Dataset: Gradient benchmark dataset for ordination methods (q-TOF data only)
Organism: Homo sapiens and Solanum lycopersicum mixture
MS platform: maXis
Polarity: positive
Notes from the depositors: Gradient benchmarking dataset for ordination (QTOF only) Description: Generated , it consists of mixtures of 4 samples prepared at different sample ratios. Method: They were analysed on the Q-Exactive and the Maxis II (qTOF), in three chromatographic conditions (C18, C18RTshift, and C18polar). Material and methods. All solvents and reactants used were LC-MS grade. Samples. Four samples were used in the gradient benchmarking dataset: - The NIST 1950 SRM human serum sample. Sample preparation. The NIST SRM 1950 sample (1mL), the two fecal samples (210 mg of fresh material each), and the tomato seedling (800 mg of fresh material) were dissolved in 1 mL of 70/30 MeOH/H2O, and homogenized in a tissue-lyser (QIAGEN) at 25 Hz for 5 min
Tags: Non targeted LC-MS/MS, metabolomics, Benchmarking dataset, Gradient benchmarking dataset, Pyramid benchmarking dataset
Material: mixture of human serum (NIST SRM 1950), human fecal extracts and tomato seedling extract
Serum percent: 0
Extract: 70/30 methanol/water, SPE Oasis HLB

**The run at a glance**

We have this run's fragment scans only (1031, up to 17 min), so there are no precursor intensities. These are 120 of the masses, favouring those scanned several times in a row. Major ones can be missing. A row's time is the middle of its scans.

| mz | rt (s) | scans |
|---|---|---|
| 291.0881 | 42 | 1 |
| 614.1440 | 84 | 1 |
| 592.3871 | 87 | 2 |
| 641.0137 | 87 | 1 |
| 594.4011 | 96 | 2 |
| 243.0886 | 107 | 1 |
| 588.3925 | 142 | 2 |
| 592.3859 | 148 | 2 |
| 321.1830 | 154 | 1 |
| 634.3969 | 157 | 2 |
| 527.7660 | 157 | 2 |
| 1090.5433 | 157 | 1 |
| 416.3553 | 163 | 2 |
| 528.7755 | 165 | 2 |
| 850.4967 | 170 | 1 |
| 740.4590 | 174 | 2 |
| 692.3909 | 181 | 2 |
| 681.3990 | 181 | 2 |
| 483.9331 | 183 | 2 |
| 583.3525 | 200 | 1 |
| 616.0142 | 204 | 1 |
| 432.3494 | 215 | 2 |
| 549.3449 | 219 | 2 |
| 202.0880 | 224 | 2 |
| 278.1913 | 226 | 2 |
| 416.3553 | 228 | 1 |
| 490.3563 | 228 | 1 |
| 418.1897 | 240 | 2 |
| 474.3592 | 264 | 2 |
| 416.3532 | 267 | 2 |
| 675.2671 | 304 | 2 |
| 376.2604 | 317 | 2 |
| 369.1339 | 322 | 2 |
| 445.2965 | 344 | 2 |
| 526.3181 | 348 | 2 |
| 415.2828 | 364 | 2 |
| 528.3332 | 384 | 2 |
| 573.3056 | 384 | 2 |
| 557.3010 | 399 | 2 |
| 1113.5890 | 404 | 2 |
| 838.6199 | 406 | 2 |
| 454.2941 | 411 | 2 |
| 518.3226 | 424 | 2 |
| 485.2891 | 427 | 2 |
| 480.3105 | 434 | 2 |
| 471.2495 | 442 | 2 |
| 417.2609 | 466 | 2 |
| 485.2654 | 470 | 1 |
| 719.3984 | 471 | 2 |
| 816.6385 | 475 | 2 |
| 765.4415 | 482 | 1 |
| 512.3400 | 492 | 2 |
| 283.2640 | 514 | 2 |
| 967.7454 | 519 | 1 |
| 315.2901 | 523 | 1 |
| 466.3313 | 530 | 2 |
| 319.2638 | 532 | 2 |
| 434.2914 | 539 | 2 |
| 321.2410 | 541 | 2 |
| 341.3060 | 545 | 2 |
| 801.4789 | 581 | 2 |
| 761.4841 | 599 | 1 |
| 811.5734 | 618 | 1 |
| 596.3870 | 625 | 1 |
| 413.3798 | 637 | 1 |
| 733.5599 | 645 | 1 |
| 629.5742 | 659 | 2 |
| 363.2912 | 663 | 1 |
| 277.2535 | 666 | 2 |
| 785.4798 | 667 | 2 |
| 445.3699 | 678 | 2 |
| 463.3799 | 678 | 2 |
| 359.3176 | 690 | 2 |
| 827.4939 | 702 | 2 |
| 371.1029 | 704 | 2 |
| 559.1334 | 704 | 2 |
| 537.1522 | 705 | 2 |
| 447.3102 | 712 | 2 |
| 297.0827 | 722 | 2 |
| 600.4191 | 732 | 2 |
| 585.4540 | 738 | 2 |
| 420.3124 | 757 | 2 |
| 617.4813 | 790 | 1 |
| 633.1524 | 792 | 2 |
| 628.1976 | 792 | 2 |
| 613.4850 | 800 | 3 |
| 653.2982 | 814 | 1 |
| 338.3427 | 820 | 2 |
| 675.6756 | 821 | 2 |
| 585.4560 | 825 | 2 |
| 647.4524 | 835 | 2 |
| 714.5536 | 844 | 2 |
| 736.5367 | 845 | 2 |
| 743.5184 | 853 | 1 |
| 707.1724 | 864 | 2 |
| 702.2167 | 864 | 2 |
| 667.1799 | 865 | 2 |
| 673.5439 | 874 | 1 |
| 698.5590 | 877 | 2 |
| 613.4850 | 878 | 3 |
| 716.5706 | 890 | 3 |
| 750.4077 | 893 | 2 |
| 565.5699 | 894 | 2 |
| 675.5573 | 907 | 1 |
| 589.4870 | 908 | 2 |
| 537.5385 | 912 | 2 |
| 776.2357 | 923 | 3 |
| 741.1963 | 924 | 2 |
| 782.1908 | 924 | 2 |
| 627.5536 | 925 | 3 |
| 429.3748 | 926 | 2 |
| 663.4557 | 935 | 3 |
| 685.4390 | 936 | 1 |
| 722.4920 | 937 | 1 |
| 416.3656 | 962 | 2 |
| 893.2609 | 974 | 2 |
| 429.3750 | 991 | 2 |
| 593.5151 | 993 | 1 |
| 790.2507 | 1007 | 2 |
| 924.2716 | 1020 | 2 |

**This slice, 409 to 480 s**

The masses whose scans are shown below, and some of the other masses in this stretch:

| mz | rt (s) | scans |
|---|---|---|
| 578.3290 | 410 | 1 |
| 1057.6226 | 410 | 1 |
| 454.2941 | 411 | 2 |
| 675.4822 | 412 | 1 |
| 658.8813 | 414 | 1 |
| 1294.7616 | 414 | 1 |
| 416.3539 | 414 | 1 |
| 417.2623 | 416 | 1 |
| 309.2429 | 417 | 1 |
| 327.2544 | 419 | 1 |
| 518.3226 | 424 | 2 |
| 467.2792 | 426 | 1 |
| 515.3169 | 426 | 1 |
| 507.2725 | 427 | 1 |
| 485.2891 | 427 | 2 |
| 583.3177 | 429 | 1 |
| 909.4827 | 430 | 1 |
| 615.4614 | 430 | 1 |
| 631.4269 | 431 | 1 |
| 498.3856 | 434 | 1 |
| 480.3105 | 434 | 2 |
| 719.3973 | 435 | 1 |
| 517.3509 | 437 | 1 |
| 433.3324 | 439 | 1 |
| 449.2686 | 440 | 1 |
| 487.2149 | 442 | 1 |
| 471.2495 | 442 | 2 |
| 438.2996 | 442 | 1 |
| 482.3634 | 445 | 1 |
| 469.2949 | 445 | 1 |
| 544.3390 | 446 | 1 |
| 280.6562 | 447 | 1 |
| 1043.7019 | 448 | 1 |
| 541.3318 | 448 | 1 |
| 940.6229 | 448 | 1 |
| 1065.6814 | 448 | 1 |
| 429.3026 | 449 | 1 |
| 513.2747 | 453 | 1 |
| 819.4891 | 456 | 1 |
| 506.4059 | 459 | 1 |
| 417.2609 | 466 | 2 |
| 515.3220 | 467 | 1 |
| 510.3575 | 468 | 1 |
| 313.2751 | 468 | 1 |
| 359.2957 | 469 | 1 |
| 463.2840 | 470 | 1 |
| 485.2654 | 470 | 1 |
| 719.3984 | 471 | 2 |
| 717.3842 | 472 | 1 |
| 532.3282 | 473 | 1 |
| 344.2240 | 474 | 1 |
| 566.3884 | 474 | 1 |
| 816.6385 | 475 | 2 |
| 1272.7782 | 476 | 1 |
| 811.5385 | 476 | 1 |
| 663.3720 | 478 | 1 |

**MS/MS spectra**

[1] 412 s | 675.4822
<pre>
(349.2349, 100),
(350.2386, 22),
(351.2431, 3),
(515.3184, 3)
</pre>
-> Ion formula probably C38H68NaO8+. (p = 0.64).
Assigned peaks:
  m/z 349.2349 C19H34NaO4+

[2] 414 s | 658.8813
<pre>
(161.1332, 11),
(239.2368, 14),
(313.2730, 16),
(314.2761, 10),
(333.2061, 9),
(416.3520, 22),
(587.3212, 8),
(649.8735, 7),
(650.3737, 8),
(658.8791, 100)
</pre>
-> Small ions: 161.1332 C12H17+. Formula: undetermined. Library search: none.

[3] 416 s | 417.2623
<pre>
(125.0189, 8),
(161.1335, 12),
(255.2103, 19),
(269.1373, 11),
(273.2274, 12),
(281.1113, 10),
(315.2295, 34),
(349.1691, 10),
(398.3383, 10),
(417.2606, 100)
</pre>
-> Ion formula probably C23H38NaO5+.

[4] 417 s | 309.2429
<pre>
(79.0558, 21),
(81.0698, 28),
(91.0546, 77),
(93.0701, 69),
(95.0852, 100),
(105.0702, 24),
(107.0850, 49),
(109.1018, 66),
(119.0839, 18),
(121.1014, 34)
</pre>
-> Ion formula C19H33O3+; adduct and structure open. (p = 0.99).
Assigned peaks:
  m/z 81.0698 C6H9+
  m/z 91.0546 C7H7+
  m/z 93.0701 C7H9+
  m/z 95.0852 C7H11+
  m/z 105.0702 C8H9+
  m/z 107.0850 C8H11+
  m/z 109.1018 C8H13+
  m/z 121.1014 C9H13+

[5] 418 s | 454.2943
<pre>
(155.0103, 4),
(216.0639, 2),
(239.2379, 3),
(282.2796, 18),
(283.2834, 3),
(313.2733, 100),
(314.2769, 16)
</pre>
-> lysophosphatidylethanolamine; LPE 16:0; C21H44NO7P; [M+H]+.
Assigned peaks:
  m/z 155.0103 C3H8O5P+
  m/z 282.2796 C18H36NO+
  m/z 313.2733 C19H37O3+

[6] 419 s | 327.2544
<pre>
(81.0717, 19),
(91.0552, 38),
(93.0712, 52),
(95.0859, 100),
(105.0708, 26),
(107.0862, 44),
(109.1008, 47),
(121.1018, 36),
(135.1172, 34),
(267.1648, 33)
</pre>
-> Ion formula C19H35O4+; adduct and structure open. Another ion of the same compound would help confirm this. (p = 0.93).
Assigned peaks:
  m/z 91.0552 C7H7+
  m/z 95.0859 C7H11+
  m/z 105.0708 C8H9+
  m/z 107.0862 C8H11+
  m/z 109.1008 C8H13+
  m/z 121.1018 C9H13+
  m/z 135.1172 C10H15+

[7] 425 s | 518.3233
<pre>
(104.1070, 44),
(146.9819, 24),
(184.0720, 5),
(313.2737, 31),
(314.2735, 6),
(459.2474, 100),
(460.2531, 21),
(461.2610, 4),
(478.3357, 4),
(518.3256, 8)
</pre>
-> Lipid LPC 16:0 (C24H50NO7P, [M+Na]+); chains and positions are not fixed. (p = 0.95).
Assigned peaks:
  m/z 104.1070 C5H14NO+
  m/z 146.9819 C2H5NaO4P+
  m/z 313.2737 C19H37O3+
  m/z 459.2474 C21H41NaO7P+ (loss of C3H9N)
  m/z 518.3256 precursor

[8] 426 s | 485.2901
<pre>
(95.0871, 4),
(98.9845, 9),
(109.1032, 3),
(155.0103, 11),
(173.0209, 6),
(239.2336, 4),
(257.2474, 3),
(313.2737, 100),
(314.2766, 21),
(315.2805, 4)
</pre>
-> Lipid LPG 16:0 (C22H45O9P, [M+H]+), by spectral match.
Assigned peaks:
  m/z 155.0103 C3H8O5P+
  m/z 173.0209 C3H10O6P+
  m/z 257.2474 C16H33O2+
  m/z 313.2737 C19H37O3+

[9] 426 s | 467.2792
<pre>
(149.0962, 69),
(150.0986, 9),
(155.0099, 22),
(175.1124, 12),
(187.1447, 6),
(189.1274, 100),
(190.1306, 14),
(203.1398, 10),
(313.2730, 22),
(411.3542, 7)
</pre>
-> Tentatively the lipid LPG 16:0 (C22H45O9P, [M+H-H2O]+). Another ion of the same compound would help confirm this. (p = 0.56).
Assigned peaks:
  m/z 149.0962 C10H13O+
  m/z 155.0099 C3H8O5P+
  m/z 175.1124 C12H15O+
  m/z 189.1274 C13H17O+
  m/z 313.2730 C19H37O3+

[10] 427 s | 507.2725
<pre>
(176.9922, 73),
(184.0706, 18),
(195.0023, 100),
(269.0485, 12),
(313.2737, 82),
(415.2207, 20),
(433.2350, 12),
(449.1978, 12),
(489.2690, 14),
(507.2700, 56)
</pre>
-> Appears at about the same time as scan 8, and the two masses fit one molecule, C22H45O9P, as [M+H]+ there and [M+Na]+ here. Tentatively the lipid LPG 16:0 (C22H45O9P, [M+Na]+). (p = 0.58).
Assigned peaks:
  m/z 176.9922 C3H7NaO5P+
  m/z 195.0023 C3H9NaO6P+
  m/z 313.2737 C19H37O3+
  m/z 415.2207 C19H37NaO6P+ (loss of C3H8O3)
  m/z 507.2700 precursor

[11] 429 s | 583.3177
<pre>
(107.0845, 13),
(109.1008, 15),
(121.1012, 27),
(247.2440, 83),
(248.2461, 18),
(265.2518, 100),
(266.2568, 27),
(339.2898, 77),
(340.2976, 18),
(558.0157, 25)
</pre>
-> Ion C27H51O11S+, likely [M+H]+ of C27H50O11S; structure open. (p = 0.87). Likely class: Glycerolipids.
Assigned peaks:
  m/z 109.1008 C8H13+
  m/z 121.1012 C9H13+
  m/z 265.2518 C18H33O+
  m/z 339.2898 C21H39O3+

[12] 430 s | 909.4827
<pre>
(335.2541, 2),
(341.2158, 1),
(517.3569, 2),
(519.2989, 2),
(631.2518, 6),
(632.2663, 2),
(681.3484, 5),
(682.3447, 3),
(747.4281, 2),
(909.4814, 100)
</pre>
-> Precursor loses C6H10O5 to 747.4281. Formula: undetermined. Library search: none.

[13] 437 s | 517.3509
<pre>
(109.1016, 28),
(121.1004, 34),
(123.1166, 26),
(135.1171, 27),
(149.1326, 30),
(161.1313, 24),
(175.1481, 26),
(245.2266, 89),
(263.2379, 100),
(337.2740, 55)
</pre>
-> Small ions: 149.1326 C11H17+, 135.1171 C10H15+, 123.1166 C9H15+, 109.1016 C8H13+. Formula candidates: C26H49N2O8+, score 0.14. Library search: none. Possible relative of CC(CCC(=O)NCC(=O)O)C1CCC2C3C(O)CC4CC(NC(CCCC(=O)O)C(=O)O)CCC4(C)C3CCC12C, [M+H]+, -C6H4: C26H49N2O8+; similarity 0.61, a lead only.

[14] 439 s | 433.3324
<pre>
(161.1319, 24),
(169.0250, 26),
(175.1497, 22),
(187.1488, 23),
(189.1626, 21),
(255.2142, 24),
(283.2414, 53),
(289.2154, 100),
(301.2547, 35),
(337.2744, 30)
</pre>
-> Ion formula C27H45O4+; adduct and structure open. A better scan would help confirm this.

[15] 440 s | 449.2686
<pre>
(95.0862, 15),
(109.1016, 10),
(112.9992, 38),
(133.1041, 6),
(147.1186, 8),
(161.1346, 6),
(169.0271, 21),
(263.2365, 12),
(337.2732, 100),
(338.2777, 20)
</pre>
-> [M+H]+ of C22H41O7P; a weak lead is CCCCCC=CCC=CCCCCCCCC(=O)OCC(O)COP(=O)(O)OC or something close to it. (p = 0.52).
Possible structures for C22H41O7P [M+H]+ (probability):
  26% CCCCCC=CCC=CCCCCCCCC(=O)OCC(O)COP(=O)(O)OC
  5% CCCCCC=CCC=CCCCCCCCC(=O)OC(CO)COP(=O)(O)OC (in silico)
  69% not listed
Assigned peaks:
  m/z 95.0862 C7H11+
  m/z 109.1016 C8H13+
  m/z 112.9992 CH6O4P+
  m/z 169.0271 C4H10O5P+
  m/z 263.2365 C18H31O+
  m/z 337.2732 C21H37O3+

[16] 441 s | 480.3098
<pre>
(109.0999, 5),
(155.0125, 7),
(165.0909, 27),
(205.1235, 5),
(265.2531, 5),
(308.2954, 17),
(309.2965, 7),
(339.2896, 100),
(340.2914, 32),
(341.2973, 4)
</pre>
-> Lipid: LPE 18:1 (C23H46NO7P, [M+H]+).
Assigned peaks:
  m/z 165.0909 C10H13O2+
  m/z 205.1235 C13H17O2+
  m/z 265.2531 C18H33O+
  m/z 308.2954 C20H38NO+
  m/z 339.2896 C21H39O3+

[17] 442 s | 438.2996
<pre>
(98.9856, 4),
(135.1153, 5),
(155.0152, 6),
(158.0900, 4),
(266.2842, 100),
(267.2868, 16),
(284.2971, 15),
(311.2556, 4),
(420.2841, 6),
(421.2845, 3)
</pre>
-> Tentatively the lipid LPE O-16:1 (C21H44NO6P, [M+H]+). A better scan would help confirm this. (p = 0.54).
Assigned peaks:
  m/z 266.2842 C18H36N+

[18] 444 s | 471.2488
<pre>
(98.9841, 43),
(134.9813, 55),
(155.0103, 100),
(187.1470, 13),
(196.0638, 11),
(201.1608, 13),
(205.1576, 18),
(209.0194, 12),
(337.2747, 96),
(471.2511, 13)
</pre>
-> Comes out with scan 15, and the two masses fit one molecule, C22H41O7P, as [M+H]+ there and [M+Na]+ here. The ion is then C22H41NaO7P+.
Possible structures for C22H41O7P [M+Na]+ (probability):
  40% CCCCCC=CCC=CCCCCCCCC(=O)OCC(O)COP(=O)(O)OC
  4% CCCCCC=CCC=CCCCCCCCC(=O)OC(CO)COP(=O)(O)OC (in silico)
  56% not listed
Assigned peaks:
  m/z 134.9813 CH5NaO4P+
  m/z 209.0194 C4H11NaO6P+
  m/z 337.2747 C21H37O3+
  m/z 471.2511 precursor

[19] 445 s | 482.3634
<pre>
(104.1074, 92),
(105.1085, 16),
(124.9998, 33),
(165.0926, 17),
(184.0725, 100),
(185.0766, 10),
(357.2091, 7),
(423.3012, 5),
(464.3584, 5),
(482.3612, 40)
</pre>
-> Ion formula C24H53NO6P+; adduct and structure open. A better scan would help confirm this.

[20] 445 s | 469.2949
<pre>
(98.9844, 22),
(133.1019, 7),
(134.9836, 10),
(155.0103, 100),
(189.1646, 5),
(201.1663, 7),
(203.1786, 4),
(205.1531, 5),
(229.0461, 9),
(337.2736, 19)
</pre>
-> Tentatively the lipid LPG O-16:1 (C22H45O8P, [M+H]+). (p = 0.56).
Assigned peaks:
  m/z 98.9844 H4O4P+
  m/z 133.1019 C10H13+
  m/z 134.9836 C3H4O4P+
  m/z 155.0103 C3H8O5P+
  m/z 189.1646 C14H21+
  m/z 337.2736 C21H37O3+

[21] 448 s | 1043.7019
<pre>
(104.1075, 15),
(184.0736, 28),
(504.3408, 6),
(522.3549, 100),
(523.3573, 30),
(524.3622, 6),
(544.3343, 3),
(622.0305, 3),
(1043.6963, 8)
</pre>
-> Ion formula C52H105N2O14P2+; adduct and structure open. Some main peaks are unassigned, so the spectrum may be mixed.

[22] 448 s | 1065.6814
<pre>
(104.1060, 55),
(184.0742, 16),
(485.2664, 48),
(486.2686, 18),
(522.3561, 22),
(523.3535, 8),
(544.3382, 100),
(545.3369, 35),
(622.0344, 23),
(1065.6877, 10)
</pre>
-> Ion formula C52H104N2NaO14P2+; adduct and structure open. Some main peaks are unassigned, so the spectrum may be mixed.

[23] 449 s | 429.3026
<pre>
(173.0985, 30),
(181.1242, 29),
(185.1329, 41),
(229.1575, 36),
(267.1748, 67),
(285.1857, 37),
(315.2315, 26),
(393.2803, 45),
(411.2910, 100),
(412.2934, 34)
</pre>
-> Ion C27H41O4+, likely [M+H]+ of C27H40O4; structure open. (p = 0.89).
Assigned peaks:
  m/z 185.1329 C14H17+
  m/z 267.1748 C19H23O+
  m/z 285.1857 C19H25O2+
  m/z 315.2315 C21H31O2+
  m/z 393.2803 C27H37O2+ (loss of 2 H2O)
  m/z 411.2910 C27H39O3+ (loss of H2O)

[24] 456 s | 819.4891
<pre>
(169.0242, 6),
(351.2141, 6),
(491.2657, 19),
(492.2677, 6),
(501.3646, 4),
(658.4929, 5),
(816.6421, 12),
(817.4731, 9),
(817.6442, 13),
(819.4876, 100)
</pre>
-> Small ions: 169.0242 C6H5N2O4+. Formula: undetermined. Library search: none.

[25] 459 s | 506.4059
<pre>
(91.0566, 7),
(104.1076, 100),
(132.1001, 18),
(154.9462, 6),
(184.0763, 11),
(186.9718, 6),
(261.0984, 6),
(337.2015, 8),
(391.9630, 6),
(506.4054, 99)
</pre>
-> Small ions: 104.1076 C5H14NO+. Formula candidates: C27H56NO7+, score 0.14. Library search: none.

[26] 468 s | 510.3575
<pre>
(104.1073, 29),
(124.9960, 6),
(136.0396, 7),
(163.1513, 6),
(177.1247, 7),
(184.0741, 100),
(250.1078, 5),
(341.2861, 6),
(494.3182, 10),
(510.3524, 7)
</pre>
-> Level 3: LPC 17:0 | C25H52NO7P | [M+H]+. The spectrum gives chain length, not branching or attachment site.
Assigned peaks:
  m/z 104.1073 C5H14NO+
  m/z 136.0396 C7H6NO2+
  m/z 184.0741 C5H15NO4P+
  m/z 510.3524 precursor

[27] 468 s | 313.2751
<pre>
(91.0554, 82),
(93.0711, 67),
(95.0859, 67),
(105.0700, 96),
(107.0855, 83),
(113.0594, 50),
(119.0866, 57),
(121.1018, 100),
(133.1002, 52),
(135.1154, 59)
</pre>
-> Ion C19H37O3+, likely [M+H]+ of C19H36O3; structure open. A better scan would help confirm this. (p = 0.72).
Assigned peaks:
  m/z 95.0859 C7H11+
  m/z 105.0700 C8H9+
  m/z 107.0855 C8H11+
  m/z 113.0594 C6H9O2+
  m/z 121.1018 C9H13+

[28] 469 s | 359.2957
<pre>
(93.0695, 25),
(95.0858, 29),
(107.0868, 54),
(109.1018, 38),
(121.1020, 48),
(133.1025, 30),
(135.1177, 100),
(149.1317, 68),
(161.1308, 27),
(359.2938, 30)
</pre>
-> [M+H-H2O]+ of C24H40O3; a weak lead is Lithocholic acid, CC(CCC(=O)O)C1CCC2C3CCC4CC(O)CCC4(C)C3CCC12C or something close to it. (p = 0.51). Likely class: Steroids and steroid derivatives. A better scan would help confirm this.
Possible structures for C24H40O3 [M+H-H2O]+ (probability):
  43% Lithocholic acid, CC(CCC(=O)O)C1CCC2C3CCC4CC(O)CCC4(C)C3CCC12C
  4% CC(CCC(=O)O)C1CCC2C3CCC4CCCC(O)C4(C)C3CCC12C
  3% CC(CCC1CCC2C3CCC4CC(O)CCC4(C)C3CCC12C)C(=O)O
  50% not listed
Assigned peaks:
  m/z 93.0695 C7H9+
  m/z 95.0858 C7H11+
  m/z 109.1018 C8H13+
  m/z 121.1020 C9H13+
  m/z 135.1177 C10H15+
  m/z 149.1317 C11H17+
  m/z 359.2938 precursor

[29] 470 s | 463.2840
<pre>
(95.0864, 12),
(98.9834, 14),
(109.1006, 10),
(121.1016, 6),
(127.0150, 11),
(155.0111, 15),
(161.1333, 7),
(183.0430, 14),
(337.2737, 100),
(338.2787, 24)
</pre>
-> [M+H]+ of C23H43O7P; a weak lead is CCCCCC=CCC=CCCCCCCCC(=O)OCC(O)COP(=O)(O)OCC or something close to it. (p = 0.52).
Possible structures for C23H43O7P [M+H]+ (probability):
  24% CCCCCC=CCC=CCCCCCCCC(=O)OCC(O)COP(=O)(O)OCC
  5% CCCCCC=CCC=CCCCCCCCC(=O)OC(CO)COP(=O)(O)OCC (in silico)
  71% not listed
Assigned peaks:
  m/z 95.0864 C7H11+
  m/z 98.9834 H4O4P+
  m/z 109.1006 C8H13+
  m/z 121.1016 C9H13+
  m/z 127.0150 C2H8O4P+
  m/z 155.0111 C3H8O5P+
  m/z 161.1333 C12H17+
  m/z 337.2737 C21H37O3+

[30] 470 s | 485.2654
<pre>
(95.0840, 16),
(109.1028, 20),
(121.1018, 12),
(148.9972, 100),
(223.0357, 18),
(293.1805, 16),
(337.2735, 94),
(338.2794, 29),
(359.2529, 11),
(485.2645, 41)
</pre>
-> Appears at about the same time as scan 29, and the two masses fit one molecule, C23H43O7P, as [M+H]+ there and [M+Na]+ here. [M+Na]+ of C23H43O7P; a weak lead is CCCCCC=CCC=CCCCCCCCC(=O)OCC(O)COP(=O)(O)OCC or something close to it. A better scan would help confirm this. (p = 0.65).
Assigned peaks:
  m/z 121.1018 C9H13+
  m/z 148.9972 C2H7NaO4P+
  m/z 337.2735 C21H37O3+
  m/z 485.2645 precursor

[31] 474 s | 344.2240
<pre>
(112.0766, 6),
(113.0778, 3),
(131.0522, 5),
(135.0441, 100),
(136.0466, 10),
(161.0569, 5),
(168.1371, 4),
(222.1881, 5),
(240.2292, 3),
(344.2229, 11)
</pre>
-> Formula candidates: C21H30NO3+, score 0.16. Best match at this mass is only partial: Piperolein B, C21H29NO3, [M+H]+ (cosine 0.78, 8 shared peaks).

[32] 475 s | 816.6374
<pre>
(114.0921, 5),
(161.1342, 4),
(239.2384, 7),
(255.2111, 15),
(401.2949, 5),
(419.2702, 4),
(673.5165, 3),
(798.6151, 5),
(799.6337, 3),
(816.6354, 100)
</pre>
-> Small ions: 114.0921 C6H12NO+. Formula: undetermined. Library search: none.

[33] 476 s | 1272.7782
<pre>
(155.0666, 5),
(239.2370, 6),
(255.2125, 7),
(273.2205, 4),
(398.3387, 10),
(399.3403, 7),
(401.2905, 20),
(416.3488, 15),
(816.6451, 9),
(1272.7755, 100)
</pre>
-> Formula: undetermined. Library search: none.

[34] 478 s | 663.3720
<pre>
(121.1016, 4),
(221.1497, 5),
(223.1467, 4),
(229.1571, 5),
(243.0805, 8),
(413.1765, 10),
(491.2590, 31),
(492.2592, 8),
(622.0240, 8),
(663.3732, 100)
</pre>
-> Small ions: 121.1016 C9H13+. Formula: undetermined. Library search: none.

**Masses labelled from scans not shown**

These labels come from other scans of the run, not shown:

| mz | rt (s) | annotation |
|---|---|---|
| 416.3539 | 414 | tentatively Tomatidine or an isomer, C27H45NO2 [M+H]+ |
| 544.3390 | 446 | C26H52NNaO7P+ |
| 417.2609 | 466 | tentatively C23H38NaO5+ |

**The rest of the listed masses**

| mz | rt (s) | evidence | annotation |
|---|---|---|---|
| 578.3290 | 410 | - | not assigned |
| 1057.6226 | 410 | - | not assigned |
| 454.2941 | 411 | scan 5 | LPE 16:0, C21H44NO7P [M+H]+ |
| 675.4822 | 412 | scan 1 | tentatively C38H68NaO8+ |
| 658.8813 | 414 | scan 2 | not assigned |
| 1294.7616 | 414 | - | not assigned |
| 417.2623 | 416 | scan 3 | tentatively C23H38NaO5+ |
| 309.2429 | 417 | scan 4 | C19H33O3+ |
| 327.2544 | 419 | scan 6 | probably C19H35O4+ |
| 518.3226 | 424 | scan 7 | LPC 16:0, C24H50NO7P [M+Na]+ |
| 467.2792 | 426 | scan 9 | tentatively LPG 16:0, C22H45O9P [M+H-H2O]+ |
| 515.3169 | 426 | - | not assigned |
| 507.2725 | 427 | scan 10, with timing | probably [M+Na]+ of the molecule that gives 485.2891 (putatively LPG 16:0) |
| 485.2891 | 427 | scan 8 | putatively LPG 16:0, C22H45O9P [M+H]+ |
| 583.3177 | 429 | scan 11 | probably C27H50O11S [M+H]+ |
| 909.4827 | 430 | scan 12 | not assigned |
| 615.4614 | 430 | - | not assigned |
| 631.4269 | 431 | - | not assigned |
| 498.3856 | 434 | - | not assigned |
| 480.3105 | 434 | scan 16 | LPE 18:1, C23H46NO7P [M+H]+ |
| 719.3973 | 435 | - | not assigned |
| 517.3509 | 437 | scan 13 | not assigned |
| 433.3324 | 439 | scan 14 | probably C27H45O4+ |
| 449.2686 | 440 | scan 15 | tentatively CCCCCC=CCC=CCCCCCCCC(=O)OCC(O)COP(=O)(O)OC or an isomer, C22H41O7P [M+H]+ |
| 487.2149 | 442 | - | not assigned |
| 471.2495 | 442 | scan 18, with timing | probably [M+Na]+ of the molecule that gives 449.2686 (tentatively CCCCCC=CCC=CCCCCCCCC(=O)OCC(O)COP(=O)(O)OC or an isomer) |
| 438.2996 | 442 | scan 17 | tentatively LPE O-16:1, C21H44NO6P [M+H]+ |
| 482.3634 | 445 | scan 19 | probably C24H53NO6P+ |
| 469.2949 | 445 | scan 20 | tentatively LPG O-16:1, C22H45O8P [M+H]+ |
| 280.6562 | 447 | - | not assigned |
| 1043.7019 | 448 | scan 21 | probably C52H105N2O14P2+ (the spectrum may be mixed) |
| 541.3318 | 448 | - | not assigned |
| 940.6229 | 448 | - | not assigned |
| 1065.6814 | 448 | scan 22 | probably C52H104N2NaO14P2+ (the spectrum may be mixed) |
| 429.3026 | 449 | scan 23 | probably C27H40O4 [M+H]+ |
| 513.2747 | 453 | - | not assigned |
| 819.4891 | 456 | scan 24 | not assigned |
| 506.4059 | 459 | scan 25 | not assigned |
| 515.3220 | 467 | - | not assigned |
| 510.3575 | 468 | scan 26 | LPC 17:0, C25H52NO7P [M+H]+ |
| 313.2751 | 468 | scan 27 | probably C19H36O3 [M+H]+ |
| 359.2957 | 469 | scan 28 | tentatively Lithocholic acid or an isomer, C24H40O3 [M+H-H2O]+ |
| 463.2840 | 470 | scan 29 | tentatively CCCCCC=CCC=CCCCCCCCC(=O)OCC(O)COP(=O)(O)OCC or an isomer, C23H43O7P [M+H]+ |
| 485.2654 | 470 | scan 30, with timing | probably [M+Na]+ of the molecule that gives 463.2840 (tentatively CCCCCC=CCC=CCCCCCCCC(=O)OCC(O)COP(=O)(O)OCC or an isomer) |
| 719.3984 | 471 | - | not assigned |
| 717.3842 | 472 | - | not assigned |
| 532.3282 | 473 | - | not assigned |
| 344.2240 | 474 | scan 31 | not assigned |
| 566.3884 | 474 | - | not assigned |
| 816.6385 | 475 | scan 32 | not assigned |
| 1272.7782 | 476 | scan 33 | not assigned |
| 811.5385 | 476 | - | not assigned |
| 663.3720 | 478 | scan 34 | not assigned |

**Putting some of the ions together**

- At 427 s, 2 masses probably come from one molecule, putatively LPG 16:0 (C22H45O9P): 485.2891 [M+H]+ and 507.2725 [M+Na]+.
- At 440 s, 2 masses probably come from one molecule, tentatively CCCCCC=CCC=CCCCCCCCC(=O)OCC(O)COP(=O)(O)OC or an isomer (C22H41O7P): 449.2686 [M+H]+ and 471.2495 [M+Na]+.
- At 470 s, 2 masses probably come from one molecule, tentatively CCCCCC=CCC=CCCCCCCCC(=O)OCC(O)COP(=O)(O)OCC or an isomer (C23H43O7P): 463.2840 [M+H]+ and 485.2654 [M+Na]+.